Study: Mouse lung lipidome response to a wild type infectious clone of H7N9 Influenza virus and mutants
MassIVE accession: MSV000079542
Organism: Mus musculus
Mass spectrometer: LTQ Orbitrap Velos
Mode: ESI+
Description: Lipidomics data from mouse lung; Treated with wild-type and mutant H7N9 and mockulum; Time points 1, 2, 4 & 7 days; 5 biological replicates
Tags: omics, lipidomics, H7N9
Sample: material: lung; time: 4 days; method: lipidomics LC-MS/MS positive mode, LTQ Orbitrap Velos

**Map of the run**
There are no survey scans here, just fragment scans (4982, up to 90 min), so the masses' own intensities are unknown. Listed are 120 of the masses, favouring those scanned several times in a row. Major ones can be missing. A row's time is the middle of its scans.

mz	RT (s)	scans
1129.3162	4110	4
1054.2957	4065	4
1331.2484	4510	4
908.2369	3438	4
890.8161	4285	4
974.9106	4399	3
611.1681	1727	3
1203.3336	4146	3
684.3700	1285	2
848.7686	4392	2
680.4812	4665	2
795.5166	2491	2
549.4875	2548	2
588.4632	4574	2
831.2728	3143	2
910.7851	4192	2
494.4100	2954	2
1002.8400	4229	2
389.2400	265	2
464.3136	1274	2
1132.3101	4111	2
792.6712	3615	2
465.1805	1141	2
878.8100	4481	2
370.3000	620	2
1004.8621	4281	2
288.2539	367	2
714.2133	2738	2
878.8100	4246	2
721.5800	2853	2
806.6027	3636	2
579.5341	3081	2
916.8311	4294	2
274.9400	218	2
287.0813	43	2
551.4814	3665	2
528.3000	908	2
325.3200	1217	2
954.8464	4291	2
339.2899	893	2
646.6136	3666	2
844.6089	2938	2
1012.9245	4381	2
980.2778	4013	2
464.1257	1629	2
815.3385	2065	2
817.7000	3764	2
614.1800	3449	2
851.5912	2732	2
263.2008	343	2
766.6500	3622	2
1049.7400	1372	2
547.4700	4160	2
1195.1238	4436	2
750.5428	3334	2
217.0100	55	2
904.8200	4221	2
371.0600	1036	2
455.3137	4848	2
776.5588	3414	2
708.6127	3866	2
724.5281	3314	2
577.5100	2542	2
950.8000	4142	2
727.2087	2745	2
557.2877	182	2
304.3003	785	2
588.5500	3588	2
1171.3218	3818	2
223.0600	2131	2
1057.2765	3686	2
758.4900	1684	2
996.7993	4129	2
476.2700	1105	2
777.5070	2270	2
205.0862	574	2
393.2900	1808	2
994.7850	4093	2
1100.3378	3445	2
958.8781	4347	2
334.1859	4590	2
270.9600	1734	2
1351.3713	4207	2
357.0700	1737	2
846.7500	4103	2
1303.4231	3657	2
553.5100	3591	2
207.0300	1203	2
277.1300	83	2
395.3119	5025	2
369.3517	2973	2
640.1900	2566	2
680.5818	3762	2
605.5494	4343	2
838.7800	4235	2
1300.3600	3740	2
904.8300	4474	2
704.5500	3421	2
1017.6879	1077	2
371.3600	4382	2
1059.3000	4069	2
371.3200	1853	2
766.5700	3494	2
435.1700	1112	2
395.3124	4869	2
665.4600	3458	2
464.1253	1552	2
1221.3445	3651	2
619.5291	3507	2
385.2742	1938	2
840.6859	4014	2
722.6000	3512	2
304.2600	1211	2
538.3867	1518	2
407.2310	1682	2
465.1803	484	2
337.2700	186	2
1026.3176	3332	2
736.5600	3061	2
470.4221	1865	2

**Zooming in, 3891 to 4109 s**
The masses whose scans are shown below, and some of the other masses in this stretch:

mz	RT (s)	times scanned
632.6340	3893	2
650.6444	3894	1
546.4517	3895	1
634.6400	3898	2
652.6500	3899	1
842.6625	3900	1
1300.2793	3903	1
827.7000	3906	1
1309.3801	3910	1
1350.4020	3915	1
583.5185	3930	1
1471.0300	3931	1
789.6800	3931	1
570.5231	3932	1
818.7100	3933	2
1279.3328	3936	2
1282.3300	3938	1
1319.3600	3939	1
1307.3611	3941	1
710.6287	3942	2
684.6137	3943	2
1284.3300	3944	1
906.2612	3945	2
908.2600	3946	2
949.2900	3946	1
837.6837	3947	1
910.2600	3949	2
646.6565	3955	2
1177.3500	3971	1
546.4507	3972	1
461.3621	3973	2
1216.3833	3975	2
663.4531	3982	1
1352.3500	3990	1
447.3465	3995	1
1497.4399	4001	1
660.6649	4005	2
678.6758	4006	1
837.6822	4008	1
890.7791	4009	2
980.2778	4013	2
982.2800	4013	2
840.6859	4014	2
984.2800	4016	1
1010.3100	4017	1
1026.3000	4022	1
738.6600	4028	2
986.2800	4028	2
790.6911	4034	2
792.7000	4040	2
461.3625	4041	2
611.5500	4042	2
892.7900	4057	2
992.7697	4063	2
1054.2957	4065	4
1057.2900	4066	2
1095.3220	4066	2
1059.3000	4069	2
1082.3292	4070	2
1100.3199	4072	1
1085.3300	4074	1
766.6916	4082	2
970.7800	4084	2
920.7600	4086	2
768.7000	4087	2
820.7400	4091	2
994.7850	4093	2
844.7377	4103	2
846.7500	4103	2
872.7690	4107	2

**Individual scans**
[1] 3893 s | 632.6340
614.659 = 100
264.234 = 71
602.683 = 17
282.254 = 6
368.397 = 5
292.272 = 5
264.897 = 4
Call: The ion is C42H82NO2+. This scan alone may not settle the call. Some main peaks are unassigned, so the spectrum may be mixed.

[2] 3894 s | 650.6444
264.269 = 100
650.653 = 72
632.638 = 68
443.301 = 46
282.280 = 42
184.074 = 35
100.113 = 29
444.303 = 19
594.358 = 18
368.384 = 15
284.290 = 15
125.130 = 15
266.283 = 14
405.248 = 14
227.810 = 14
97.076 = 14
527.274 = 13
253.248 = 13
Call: Level 3: Cer 18:1;O2/24:0 | C42H83NO3 | [M+H]+.
Peak formulas, by exact mass: 100.113 C6H14N+ | 264.269 C18H34N+ | 282.280 C18H36NO+ | 632.638 C42H82NO2+ loss of H2O

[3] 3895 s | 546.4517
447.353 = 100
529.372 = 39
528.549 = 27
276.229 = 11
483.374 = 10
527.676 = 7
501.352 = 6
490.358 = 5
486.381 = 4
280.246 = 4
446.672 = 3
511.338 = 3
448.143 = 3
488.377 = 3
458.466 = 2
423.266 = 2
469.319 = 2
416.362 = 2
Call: Best ion formula, uncertain: C34H60NO4+.

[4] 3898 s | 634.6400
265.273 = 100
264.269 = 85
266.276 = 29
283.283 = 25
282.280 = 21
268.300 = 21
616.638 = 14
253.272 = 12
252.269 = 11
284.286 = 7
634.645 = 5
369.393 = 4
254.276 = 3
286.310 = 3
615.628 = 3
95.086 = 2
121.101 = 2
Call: Best ion formula, uncertain: C42H82NO2+. The selected precursor is its M+2 isotope peak.

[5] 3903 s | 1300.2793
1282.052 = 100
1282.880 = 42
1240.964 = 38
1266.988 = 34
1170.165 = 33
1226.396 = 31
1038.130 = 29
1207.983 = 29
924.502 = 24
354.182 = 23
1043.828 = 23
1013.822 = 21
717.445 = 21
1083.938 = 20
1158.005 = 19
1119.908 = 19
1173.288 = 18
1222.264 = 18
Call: Best ion formula, uncertain: C84H167N2O6+. This ion alone may not settle the call.

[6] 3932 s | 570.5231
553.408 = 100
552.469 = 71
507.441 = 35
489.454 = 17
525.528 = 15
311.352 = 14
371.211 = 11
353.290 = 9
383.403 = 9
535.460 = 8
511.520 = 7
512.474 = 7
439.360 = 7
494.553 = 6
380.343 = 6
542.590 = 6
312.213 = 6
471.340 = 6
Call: Best ion formula, uncertain: C38H68NO2+. This scan alone may not settle the call.

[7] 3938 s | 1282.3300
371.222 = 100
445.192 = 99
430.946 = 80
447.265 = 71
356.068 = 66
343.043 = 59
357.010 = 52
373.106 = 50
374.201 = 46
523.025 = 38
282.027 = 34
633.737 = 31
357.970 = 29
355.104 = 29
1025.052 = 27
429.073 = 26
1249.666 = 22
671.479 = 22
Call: Best ion formula, uncertain: C63H58Cl2N9O17+.
Peak formulas, by exact mass: 1025.052 C48H23Cl2N6O17+

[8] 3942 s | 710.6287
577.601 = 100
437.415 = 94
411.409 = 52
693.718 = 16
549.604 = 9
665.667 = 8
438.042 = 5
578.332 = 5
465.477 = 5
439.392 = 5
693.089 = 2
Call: The ion is C43H84NO6+. This scan alone may not settle the call.

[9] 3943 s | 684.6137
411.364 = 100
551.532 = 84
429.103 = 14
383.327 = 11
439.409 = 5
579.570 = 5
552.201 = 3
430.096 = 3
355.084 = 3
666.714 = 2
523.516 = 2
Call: Best ion formula, uncertain: C41H82NO6+.

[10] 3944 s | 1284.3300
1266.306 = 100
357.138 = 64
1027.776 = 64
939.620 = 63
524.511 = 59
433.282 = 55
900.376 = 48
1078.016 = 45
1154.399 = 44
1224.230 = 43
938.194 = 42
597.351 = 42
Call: Best ion formula, uncertain: C63H58Cl2N9O17+. The selected precursor is its M+2 isotope peak.

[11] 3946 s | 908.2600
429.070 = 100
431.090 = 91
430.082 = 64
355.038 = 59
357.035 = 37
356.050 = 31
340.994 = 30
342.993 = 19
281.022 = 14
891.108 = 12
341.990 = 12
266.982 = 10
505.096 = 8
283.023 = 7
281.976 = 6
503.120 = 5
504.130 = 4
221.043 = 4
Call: Likely siloxane background ion. This scan alone may not settle the call.

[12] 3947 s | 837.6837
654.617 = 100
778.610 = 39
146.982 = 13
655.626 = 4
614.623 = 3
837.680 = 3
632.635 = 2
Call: Probably SM 42:1;O2, C47H95N2O6P, as [M+Na]+.
Peak formulas, by exact mass: 146.982 C2H5NaO4P+ | 778.610 C44H86NNaO6P+ loss of C3H9N | 837.680 precursor

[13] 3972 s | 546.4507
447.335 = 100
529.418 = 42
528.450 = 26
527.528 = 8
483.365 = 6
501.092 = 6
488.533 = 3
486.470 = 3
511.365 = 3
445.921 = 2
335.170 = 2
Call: Best ion formula, uncertain: C34H60NO4+.
Peak formulas, by exact mass: 447.335 C27H45NO4+•

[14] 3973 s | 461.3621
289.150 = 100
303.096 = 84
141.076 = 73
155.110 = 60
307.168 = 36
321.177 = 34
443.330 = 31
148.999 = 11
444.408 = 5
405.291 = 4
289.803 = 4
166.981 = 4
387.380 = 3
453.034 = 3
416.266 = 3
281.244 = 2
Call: The ion is C29H49O4+. This scan alone may not settle the call. Some main peaks are unassigned, so the spectrum may be mixed.

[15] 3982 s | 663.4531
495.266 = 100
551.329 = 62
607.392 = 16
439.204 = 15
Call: [M+H]+ of C42H63O4P, probably Tris(2,4-di-tert-butylphenyl)phosphate, CC(C)(C)c1ccc(OP(=O)(Oc2ccc(C(C)(C)C)cc2C(C)(C)C)Oc2ccc(C(C)(C)C)cc2C(C)(C)C)c(C(C)(C)C)c1. Class: Organic phosphoric acids and derivatives.
Candidates for C42H63O4P [M+H]+, with the chance of each: Tris(2,4-di-tert-butylphenyl)phosphate, CC(C)(C)c1ccc(OP(=O)(Oc2ccc(C(C)(C)C)cc2C(C)(C)C)Oc2ccc(C(C)(C)C)cc2C(C)(C)C)c(C(C)(C)C)c1: 80% | tris(3,5-ditert-butylphenyl) phosphate, CC(C)(C)c1cc(OP(=O)(Oc2cc(C(C)(C)C)cc(C(C)(C)C)c2)Oc2cc(C(C)(C)C)cc(C(C)(C)C)c2)cc(C(C)(C)C)c1: 4% | something else: 16%
Peak formulas, by exact mass: 439.204 C26H32O4P+ | 495.266 C30H40O4P+ | 551.329 C34H48O4P+ | 607.392 C38H56O4P+ loss of C4H8

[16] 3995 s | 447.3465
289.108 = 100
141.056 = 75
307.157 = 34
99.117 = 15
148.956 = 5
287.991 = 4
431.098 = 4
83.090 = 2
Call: Best ion formula, uncertain: C28H47O4+. This scan alone may not settle the call. Some main peaks are unassigned, so the spectrum may be mixed.

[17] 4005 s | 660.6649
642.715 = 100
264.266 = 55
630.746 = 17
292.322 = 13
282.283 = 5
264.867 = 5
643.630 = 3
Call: Best ion formula, uncertain: C44H86NO2+. Some main peaks are unassigned, so the spectrum may be mixed.

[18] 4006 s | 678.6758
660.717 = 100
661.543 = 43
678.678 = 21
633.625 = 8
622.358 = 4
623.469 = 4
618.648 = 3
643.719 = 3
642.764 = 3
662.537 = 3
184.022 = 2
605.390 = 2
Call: Likely inorganic or metal-containing ion.

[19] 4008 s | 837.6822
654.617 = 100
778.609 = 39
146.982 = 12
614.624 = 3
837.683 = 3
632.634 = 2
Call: Probably SM 42:1;O2, C47H95N2O6P, as [M+Na]+.
Peak formulas, by exact mass: 146.982 C2H5NaO4P+ | 778.609 C44H86NNaO6P+ loss of C3H9N | 837.683 precursor

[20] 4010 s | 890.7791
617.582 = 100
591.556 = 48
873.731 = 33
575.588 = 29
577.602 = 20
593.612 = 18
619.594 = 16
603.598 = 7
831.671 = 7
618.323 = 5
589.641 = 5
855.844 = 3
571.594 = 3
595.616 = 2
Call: The ion is C55H104NO7+. This scan alone may not settle the call.

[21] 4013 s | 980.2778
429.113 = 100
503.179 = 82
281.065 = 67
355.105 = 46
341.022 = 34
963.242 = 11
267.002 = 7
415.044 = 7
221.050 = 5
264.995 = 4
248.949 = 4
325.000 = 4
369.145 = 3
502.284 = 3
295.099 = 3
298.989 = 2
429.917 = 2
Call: Likely siloxane background ion. This scan alone may not settle the call.

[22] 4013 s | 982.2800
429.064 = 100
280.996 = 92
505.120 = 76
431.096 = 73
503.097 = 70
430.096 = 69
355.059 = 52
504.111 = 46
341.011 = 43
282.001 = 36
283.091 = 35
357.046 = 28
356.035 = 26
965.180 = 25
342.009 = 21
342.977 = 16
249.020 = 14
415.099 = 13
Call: Likely siloxane background ion. This scan alone may not settle the call.

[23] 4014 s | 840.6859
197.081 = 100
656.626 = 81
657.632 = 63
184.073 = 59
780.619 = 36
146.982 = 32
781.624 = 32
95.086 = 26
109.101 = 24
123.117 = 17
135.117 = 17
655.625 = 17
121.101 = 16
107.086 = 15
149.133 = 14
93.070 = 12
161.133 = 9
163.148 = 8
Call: Small ions: 163.148 C12H19+, 161.133 C12H17+, 149.133 C11H17+, 135.117 C10H15+, 123.117 C9H15+, 121.101 C9H13+, 109.101 C8H13+, 107.086 C8H11+, 95.086 C7H11+, 93.070 C7H9+.

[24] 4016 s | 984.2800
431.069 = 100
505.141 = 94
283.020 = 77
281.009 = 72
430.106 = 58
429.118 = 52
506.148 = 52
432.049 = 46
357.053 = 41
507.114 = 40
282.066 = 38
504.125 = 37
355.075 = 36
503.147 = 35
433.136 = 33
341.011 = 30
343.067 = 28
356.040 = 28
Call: Likely siloxane background ion. This scan alone may not settle the call.

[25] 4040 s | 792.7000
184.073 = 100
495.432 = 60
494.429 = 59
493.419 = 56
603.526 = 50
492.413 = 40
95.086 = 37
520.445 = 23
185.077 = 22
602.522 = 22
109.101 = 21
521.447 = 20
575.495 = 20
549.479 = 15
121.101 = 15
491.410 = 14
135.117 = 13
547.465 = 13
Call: Small ions: 135.117 C10H15+, 121.101 C9H13+, 109.101 C8H13+, 95.086 C7H11+.

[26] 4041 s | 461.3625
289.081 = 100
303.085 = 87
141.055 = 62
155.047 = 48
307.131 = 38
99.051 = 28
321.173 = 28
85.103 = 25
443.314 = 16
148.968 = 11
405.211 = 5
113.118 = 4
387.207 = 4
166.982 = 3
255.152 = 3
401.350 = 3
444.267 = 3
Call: The ion is C29H49O4+. This scan alone may not settle the call. Some main peaks are unassigned, so the spectrum may be mixed.

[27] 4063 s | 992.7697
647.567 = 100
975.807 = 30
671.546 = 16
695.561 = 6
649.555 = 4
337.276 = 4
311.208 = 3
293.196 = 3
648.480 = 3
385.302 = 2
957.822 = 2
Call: Best ion formula, uncertain: C65H102NO6+.
Peak formulas, by exact mass: 647.567 C44H73NO2+• | 649.555 C44H73O3+ | 671.546 C49H69N+• | 695.561 C45H75O5+

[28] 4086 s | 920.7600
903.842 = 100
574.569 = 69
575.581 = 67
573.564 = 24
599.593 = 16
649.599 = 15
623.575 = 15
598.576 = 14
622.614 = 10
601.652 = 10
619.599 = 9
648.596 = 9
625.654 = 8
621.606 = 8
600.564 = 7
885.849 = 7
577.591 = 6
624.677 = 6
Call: Best ion formula, uncertain: C59H100NO6+. The selected precursor is its M+2 isotope peak.

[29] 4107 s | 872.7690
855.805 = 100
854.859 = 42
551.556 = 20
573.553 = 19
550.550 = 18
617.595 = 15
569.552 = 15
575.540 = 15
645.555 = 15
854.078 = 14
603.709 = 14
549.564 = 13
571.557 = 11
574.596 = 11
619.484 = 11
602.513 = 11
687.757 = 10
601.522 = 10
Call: Best ion formula, uncertain: C55H102NO6+.

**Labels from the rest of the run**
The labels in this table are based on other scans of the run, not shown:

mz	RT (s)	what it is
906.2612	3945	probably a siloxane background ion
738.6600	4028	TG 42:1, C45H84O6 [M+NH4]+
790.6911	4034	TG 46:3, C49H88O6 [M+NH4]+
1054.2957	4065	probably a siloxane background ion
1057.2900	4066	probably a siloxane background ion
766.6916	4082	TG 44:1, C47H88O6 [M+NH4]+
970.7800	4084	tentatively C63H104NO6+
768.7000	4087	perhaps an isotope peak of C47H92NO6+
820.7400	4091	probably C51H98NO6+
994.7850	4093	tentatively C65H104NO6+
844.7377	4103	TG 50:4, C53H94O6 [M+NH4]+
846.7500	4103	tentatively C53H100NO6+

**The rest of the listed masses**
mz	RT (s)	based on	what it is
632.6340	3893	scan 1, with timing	probably [M+H-H2O]+ of the molecule that gives 650.6444 (Cer 18:1;O2/24:0)
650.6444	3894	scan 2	Cer 18:1;O2/24:0, C42H83NO3 [M+H]+
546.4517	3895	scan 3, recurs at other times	tentatively C34H60NO4+ (perhaps background, or a peak's tail)
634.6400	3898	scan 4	perhaps an isotope peak of C42H82NO2+
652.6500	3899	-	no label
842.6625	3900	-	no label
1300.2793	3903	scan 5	tentatively C84H167N2O6+
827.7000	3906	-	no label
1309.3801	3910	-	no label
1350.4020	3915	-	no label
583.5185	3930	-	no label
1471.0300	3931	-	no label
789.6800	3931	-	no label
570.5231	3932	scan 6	tentatively C38H68NO2+
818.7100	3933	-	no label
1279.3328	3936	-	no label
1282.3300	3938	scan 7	tentatively C63H58Cl2N9O17+
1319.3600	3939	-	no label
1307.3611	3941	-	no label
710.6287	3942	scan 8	probably C43H84NO6+
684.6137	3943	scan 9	tentatively C41H82NO6+
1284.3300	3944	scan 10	perhaps an isotope peak of C63H58Cl2N9O17+
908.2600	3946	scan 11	probably a siloxane background ion
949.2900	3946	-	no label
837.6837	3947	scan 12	likely SM 42:1;O2, C47H95N2O6P [M+Na]+
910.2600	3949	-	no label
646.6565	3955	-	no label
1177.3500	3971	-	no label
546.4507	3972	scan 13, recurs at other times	tentatively C34H60NO4+ (perhaps background, or a peak's tail)
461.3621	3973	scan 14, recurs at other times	probably C29H49O4+ (the spectrum may be mixed) (perhaps background, or a peak's tail)
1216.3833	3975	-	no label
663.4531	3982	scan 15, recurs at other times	likely Tris(2,4-di-tert-butylphenyl)phosphate, C42H63O4P [M+H]+, usually a lab contaminant (perhaps background, or a peak's tail)
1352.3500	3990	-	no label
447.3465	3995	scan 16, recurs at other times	tentatively C28H47O4+ (the spectrum may be mixed) (perhaps background, or a peak's tail)
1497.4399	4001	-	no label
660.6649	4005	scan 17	tentatively C44H86NO2+ (the spectrum may be mixed)
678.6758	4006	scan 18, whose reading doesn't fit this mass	no label
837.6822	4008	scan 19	likely SM 42:1;O2, C47H95N2O6P [M+Na]+
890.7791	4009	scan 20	probably C55H104NO7+
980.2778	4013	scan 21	probably a siloxane background ion
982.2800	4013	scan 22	probably a siloxane background ion
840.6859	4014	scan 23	no label
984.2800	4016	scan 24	probably a siloxane background ion
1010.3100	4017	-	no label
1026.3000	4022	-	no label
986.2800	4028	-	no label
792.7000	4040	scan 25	no label
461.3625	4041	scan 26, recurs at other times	probably C29H49O4+ (the spectrum may be mixed) (perhaps background, or a peak's tail)
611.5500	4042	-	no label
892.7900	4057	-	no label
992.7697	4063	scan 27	tentatively C65H102NO6+
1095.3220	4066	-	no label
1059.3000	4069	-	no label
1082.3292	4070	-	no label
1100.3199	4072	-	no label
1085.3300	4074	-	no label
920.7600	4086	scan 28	perhaps an isotope peak of C59H100NO6+
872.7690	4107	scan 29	tentatively C55H102NO6+

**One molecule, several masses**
- At 3894 s, 2 masses probably come from one molecule, Cer 18:1;O2/24:0 (C42H83NO3): 650.6444 [M+H]+ and 632.6340 [M+H-H2O]+.